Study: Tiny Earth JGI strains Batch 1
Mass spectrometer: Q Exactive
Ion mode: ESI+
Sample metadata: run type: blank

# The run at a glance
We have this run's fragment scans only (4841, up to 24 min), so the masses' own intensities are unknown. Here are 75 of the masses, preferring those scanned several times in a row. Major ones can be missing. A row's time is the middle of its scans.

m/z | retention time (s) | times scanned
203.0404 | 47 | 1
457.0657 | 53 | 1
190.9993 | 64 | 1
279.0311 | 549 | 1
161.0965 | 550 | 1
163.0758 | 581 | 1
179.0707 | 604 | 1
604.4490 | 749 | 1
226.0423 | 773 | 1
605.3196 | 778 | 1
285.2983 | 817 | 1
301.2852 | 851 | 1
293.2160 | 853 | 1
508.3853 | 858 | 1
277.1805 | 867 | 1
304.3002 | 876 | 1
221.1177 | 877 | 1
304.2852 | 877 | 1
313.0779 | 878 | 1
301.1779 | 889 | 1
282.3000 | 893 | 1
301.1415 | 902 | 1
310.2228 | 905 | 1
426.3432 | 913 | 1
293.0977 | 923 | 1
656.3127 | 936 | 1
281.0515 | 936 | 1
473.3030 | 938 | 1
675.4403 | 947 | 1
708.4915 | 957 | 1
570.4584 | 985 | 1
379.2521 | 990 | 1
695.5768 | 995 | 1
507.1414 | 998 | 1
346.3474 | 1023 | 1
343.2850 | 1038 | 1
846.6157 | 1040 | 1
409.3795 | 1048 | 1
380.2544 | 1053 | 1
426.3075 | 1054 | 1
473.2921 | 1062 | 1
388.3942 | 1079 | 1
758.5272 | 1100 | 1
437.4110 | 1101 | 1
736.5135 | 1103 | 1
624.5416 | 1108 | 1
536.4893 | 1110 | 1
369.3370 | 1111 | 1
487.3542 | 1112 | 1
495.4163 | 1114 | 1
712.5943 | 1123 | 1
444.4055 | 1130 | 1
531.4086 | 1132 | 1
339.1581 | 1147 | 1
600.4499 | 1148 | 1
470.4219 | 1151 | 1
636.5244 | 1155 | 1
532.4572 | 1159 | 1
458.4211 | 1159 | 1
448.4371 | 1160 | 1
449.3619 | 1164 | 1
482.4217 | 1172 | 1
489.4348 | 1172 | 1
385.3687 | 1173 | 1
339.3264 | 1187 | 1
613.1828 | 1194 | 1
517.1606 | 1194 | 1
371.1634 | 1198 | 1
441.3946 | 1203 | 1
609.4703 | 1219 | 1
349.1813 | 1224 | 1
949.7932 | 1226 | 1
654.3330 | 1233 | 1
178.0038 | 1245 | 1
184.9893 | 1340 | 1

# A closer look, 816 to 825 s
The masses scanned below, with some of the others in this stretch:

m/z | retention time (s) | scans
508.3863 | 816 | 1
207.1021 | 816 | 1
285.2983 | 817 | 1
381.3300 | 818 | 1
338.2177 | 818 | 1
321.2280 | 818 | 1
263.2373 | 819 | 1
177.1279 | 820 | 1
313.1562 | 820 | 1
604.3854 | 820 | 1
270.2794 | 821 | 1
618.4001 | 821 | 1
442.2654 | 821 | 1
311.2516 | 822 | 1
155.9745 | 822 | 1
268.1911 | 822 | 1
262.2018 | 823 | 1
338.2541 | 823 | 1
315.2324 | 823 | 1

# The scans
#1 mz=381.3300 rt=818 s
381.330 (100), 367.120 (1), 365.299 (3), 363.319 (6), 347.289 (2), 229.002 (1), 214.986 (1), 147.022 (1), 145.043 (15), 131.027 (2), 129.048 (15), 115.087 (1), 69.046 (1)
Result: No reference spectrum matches. Formula: undetermined. Losses from the precursor: H2O to 363.319. Low-mass fragments fit 69.046 C3H5N2+.

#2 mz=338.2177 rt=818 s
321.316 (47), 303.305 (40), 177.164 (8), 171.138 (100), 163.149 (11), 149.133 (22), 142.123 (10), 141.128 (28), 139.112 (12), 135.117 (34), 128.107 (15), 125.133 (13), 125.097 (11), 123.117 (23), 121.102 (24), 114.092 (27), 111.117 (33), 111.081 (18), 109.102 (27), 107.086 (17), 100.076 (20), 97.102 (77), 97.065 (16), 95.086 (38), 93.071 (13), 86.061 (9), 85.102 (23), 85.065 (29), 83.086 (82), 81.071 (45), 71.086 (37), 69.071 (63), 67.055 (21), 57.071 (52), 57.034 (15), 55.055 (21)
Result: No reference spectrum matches. Candidate ion formulas, none certain: C15H32NO7+ 0.78. Assuming C15H32NO7+: fragment formulas: 177.164 C13H21+, 171.138 C10H19O2+, 163.149 C12H19+, 149.133 C11H17+, 141.128 C9H17O+, 139.112 C9H15O+, 135.117 C10H15+, 125.133 C9H17+, 125.097 C8H13O+, 123.117 C9H15+, 121.102 C9H13+, 111.117 C8H15+, 111.081 C7H11O+, 109.102 C8H13+, 107.086 C8H11+, 97.102 C7H13+, 97.065 C6H9O+, 95.086 C7H11+, 93.071 C7H9+, 85.102 C6H13+, 85.065 C5H9O+, 83.086 C6H11+, 81.071 C6H9+, 71.086 C5H11+, 69.071 C5H9+, 67.055 C5H7+, 57.071 C4H9+, 57.034 C3H5O+, 55.055 C4H7+.

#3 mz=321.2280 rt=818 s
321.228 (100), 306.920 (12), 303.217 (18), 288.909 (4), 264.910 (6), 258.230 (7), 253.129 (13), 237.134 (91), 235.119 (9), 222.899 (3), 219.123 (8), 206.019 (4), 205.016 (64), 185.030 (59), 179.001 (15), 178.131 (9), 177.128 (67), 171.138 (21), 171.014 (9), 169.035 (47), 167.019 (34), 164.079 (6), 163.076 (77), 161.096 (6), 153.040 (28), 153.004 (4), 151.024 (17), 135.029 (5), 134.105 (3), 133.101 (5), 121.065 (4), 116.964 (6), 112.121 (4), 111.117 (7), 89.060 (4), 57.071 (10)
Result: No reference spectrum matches. Candidate ion formulas, none certain: C16H33O6+ 0.67. If right, neutral C16H32O6, [M+H]+. Assuming C16H33O6+: fragment formulas: 303.217 C16H31O5+, 237.134 C10H21O6+, 235.119 C10H19O6+, 219.123 C10H19O5+, 171.138 C10H19O2+, 163.076 C10H11O2+, 161.096 C11H13O+, 153.040 C4H9O6+, 151.024 C4H7O6+, 135.029 C4H7O5+, 133.101 C10H13+, 121.065 C8H9O+, 111.117 C8H15+, 89.060 C4H9O2+, 57.071 C4H9+. Losses from the precursor: H2O to 303.217.

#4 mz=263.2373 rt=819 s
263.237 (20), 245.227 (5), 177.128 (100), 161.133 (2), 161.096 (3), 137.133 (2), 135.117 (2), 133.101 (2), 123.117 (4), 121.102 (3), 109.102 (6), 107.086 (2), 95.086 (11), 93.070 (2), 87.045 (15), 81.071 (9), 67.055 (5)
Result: The ion is C18H31O+.
Assigned peaks: 263.237: precursor | 245.227: C18H29+ loss of H2O | 177.128: C12H17O+ loss of C6H14 | 109.102: C8H13+ loss of C10H18O | 95.086: C7H11+ loss of C11H20O | 81.071: C6H9+ loss of C12H22O | 67.055: C5H7+ loss of C13H24O

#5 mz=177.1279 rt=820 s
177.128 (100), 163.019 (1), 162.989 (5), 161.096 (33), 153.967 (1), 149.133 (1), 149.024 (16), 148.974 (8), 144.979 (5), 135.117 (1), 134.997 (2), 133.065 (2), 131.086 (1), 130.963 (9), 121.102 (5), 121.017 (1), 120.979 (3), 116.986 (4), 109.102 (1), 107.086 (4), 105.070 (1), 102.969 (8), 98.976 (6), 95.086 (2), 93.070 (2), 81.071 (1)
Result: Best ion formula, uncertain: C12H17O+.

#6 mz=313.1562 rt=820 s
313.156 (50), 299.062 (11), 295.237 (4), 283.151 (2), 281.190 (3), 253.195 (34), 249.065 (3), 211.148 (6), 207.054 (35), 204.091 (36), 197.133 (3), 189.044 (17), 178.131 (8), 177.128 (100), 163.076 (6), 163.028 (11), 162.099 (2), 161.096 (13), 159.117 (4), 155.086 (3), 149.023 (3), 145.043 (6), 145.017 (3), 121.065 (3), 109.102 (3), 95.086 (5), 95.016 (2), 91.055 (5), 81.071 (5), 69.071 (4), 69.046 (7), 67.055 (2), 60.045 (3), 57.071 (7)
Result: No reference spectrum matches. Formula: undetermined. Low-mass fragments fit 91.055 C7H7+, 69.046 C3H5N2+, 57.071 C4H9+.

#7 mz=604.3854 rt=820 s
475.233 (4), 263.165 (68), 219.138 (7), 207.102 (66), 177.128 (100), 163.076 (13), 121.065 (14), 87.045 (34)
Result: Likely Cc1cc(CCC(=O)OCCOCCOCCOC(=O)CCc2cc(C)c(O)c(C(C)(C)C)c2)cc(C(C)(C)C)c1O (C34H50O8, [M+NH4]+).
Assigned peaks: 475.233: C26H35O8+ loss of C8H19N | 263.165: C16H23O3+ (piece *CCOC(=O)CCc1cc(C)c(O)c(C(C)(C)C)c1) | 219.138: C14H19O2+ (piece *C(=O)CCc1cc(C)c(O)c(C(C)(C)C)c1) | 207.102: C12H15O3+ | 177.128: C12H17O+ (piece *Cc1cc(C)c(O)c(C(C)(C)C)c1) | 163.076: C10H11O2+ | 121.065: C8H9O+ | 87.045: C4H7O2+
Ranked candidates for C34H50O8 [M+NH4]+: 0.73 Cc1cc(CCC(=O)OCCOCCOCCOC(=O)CCc2cc(C)c(O)c(C(C)(C)C)c2)cc(C(C)(C)C)c1O | 0.27 not listed

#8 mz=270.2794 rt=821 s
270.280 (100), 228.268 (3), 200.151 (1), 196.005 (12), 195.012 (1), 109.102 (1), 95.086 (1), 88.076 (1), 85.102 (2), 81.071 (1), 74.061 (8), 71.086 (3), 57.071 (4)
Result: Ion C17H36NO+, likely [M+H]+ of C17H35NO; structure open.
Assigned peaks: 270.280: precursor | 109.102: C8H13+ | 95.086: C7H11+ | 88.076: C4H10NO+ loss of C13H26 | 85.102: C6H13+ loss of C11H23NO | 81.071: C6H9+ | 74.061: C3H8NO+ loss of C14H28 | 71.086: C5H11+ loss of C12H25NO | 57.071: C4H9+

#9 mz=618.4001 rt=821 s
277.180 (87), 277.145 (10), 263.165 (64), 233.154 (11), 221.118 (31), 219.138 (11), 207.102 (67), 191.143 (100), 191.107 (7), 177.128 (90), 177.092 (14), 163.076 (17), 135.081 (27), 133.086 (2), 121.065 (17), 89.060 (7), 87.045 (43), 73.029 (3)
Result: Ion C35H56NO8+, likely [M+NH4]+ of C35H52O8; structure open.
Assigned peaks: 277.180: C17H25O3+ | 277.145: C16H21O4+ | 263.165: C16H23O3+ | 233.154: C15H21O2+ | 221.118: C13H17O3+ | 219.138: C14H19O2+ | 207.102: C12H15O3+ | 191.143: C13H19O+ | 191.107: C12H15O2+ | 177.128: C12H17O+ | 177.092: C11H13O2+ | 163.076: C10H11O2+ | 135.081: C9H11O+ | 121.065: C8H9O+ | 87.045: C4H7O2+
Ranked candidates for C35H52O8 [M+NH4]+: 0.06 COc1c(C)cc(CCC(=O)OCCOCCOCCOC(=O)CCc2cc(C)c(O)c(C(C)(C)C)c2)cc1C(C)(C)C | 0.05 CCC(C)(C)c1cc(CCC(=O)OCCOCCOCCOC(=O)CCc2cc(C)c(O)c(C(C)(C)C)c2)cc(C)c1O (in silico) | 0.03 Cc1cc(CCC(=O)OCCOCCOCCOC(=O)CCc2cc(C(C)(C)C)c(O)c(C)c2C)cc(C(C)(C)C)c1O (in silico) | 0.86 not listed

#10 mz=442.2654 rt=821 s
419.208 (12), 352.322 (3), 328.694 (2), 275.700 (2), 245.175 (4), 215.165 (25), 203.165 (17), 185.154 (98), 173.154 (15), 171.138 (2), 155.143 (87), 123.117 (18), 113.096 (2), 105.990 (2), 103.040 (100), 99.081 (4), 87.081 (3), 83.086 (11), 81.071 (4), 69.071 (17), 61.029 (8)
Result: Ion C19H40NO10+, likely [M+NH4]+ of C19H36O10; structure open.
Assigned peaks: 215.165: C12H23O3+ | 203.165: C11H23O3+ | 185.154: C11H21O2+ | 173.154: C10H21O2+ | 155.143: C10H19O+ | 123.117: C9H15+ | 103.040: C4H7O3+ | 83.086: C6H11+ | 81.071: C6H9+ | 69.071: C5H9+ | 61.029: C2H5O2+

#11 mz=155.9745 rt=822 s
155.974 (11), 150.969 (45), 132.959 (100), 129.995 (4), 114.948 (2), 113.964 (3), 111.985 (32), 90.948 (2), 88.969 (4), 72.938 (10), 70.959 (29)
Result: Reads as inorganic or metal-containing ion.

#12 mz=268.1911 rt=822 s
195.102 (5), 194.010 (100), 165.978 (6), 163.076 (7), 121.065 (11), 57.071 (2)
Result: Best ion formula, uncertain: C15H26NO3+. Much of the strong signal is not assigned to this ion.

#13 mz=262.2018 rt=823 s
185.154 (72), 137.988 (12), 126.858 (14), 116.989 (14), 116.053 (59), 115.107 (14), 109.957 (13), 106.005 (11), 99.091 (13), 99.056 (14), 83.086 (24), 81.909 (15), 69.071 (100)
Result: The ion is C13H28NO4+.
Assigned peaks: 185.154: C11H21O2+ loss of C2H7NO2 | 83.086: C6H11+ loss of C7H17NO4 | 69.071: C5H9+ loss of C8H19NO4

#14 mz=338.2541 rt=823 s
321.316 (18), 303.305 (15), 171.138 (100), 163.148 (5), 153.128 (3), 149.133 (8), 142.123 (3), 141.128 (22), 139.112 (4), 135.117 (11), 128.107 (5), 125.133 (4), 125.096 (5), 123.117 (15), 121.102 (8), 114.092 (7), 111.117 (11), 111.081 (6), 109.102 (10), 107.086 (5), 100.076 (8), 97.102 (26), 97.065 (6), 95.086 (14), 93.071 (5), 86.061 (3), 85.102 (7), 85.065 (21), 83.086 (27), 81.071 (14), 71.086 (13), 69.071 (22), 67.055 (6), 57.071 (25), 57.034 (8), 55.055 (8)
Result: Best ion formula, uncertain: C16H36NO6+.
Assigned peaks: 171.138: C10H19O2+ | 163.148: C12H19+ | 149.133: C11H17+ | 141.128: C9H17O+ | 135.117: C10H15+ | 128.107: C7H14NO+ | 125.133: C9H17+ | 125.096: C8H13O+ | 123.117: C9H15+ | 121.102: C9H13+ | 114.092: C6H12NO+ | 111.117: C8H15+ | 111.081: C7H11O+ | 109.102: C8H13+ | 107.086: C8H11+ | 100.076: C5H10NO+ | 97.102: C7H13+ | 97.065: C6H9O+ | 95.086: C7H11+ | 93.071: C7H9+ | 85.102: C6H13+ | 85.065: C5H9O+ | 83.086: C6H11+ | 81.071: C6H9+ | 71.086: C5H11+ | 69.071: C5H9+ | 67.055: C5H7+ | 57.071: C4H9+ | 57.034: C3H5O+ | 55.055: C4H7+

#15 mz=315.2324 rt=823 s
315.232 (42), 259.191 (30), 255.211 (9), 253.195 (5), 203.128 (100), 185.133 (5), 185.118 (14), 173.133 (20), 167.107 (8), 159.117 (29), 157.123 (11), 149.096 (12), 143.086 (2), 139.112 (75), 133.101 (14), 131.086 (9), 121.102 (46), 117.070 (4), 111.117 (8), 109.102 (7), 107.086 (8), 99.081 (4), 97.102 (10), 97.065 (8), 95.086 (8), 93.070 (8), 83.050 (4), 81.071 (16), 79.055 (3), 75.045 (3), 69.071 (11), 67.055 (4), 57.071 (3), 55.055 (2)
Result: The ion is C21H31O2+.
Assigned peaks: 315.232: precursor | 255.211: C19H27+ loss of C2H4O2 | 253.195: C19H25+ loss of C2H6O2 | 185.133: C14H17+ loss of C7H14O2 | 173.133: C13H17+ loss of C8H14O2 | 167.107: C10H15O2+ loss of C11H16 | 159.117: C12H15+ loss of C9H16O2 | 157.123: C9H17O2+ loss of C12H14 | 149.096: C10H13O+ loss of C11H18O | 139.112: C9H15O+ loss of C12H16O | 133.101: C10H13+ loss of C11H18O2 | 131.086: C10H11+ loss of C11H20O2 | 121.102: C9H13+ loss of C12H18O2 | 117.070: C9H9+ loss of C12H22O2 | 111.117: C8H15+ | 109.102: C8H13+ | 107.086: C8H11+ | 97.102: C7H13+ | 97.065: C6H9O+ | 95.086: C7H11+ | 93.070: C7H9+ | 83.050: C5H7O+ | 81.071: C6H9+ | 69.071: C5H9+

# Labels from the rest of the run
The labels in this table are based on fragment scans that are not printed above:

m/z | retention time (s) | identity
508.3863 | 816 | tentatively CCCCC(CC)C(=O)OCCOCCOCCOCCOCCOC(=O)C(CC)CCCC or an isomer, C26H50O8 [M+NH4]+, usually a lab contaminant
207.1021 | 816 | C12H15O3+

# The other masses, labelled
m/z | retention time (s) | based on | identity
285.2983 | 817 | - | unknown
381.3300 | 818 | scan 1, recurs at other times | unknown (perhaps background, or a peak's tail)
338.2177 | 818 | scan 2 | unknown
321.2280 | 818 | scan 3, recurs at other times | unknown (perhaps background, or a peak's tail)
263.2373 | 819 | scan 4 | C18H31O+
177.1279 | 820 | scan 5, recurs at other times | tentatively C12H17O+ (perhaps background, or a peak's tail)
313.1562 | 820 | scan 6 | unknown
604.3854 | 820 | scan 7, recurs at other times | likely Cc1cc(CCC(=O)OCCOCCOCCOC(=O)CCc2cc(C)c(O)c(C(C)(C)C)c2)cc(C(C)(C)C)c1O, C34H50O8 [M+NH4]+, usually a lab contaminant (perhaps background, or a peak's tail)
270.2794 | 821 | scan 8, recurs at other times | probably C17H35NO [M+H]+ (perhaps background, or a peak's tail)
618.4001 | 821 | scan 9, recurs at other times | probably C35H52O8 [M+NH4]+ (perhaps background, or a peak's tail)
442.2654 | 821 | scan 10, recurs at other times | probably C19H36O10 [M+NH4]+ (perhaps background, or a peak's tail)
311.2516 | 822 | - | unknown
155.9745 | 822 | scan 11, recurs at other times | probably an inorganic or metal-containing ion (perhaps background, or a peak's tail)
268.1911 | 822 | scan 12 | tentatively C15H26NO3+ (the spectrum may be mixed)
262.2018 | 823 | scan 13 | C13H28NO4+
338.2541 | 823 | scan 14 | tentatively C16H36NO6+
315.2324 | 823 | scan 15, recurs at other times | C21H31O2+ (perhaps background, or a peak's tail)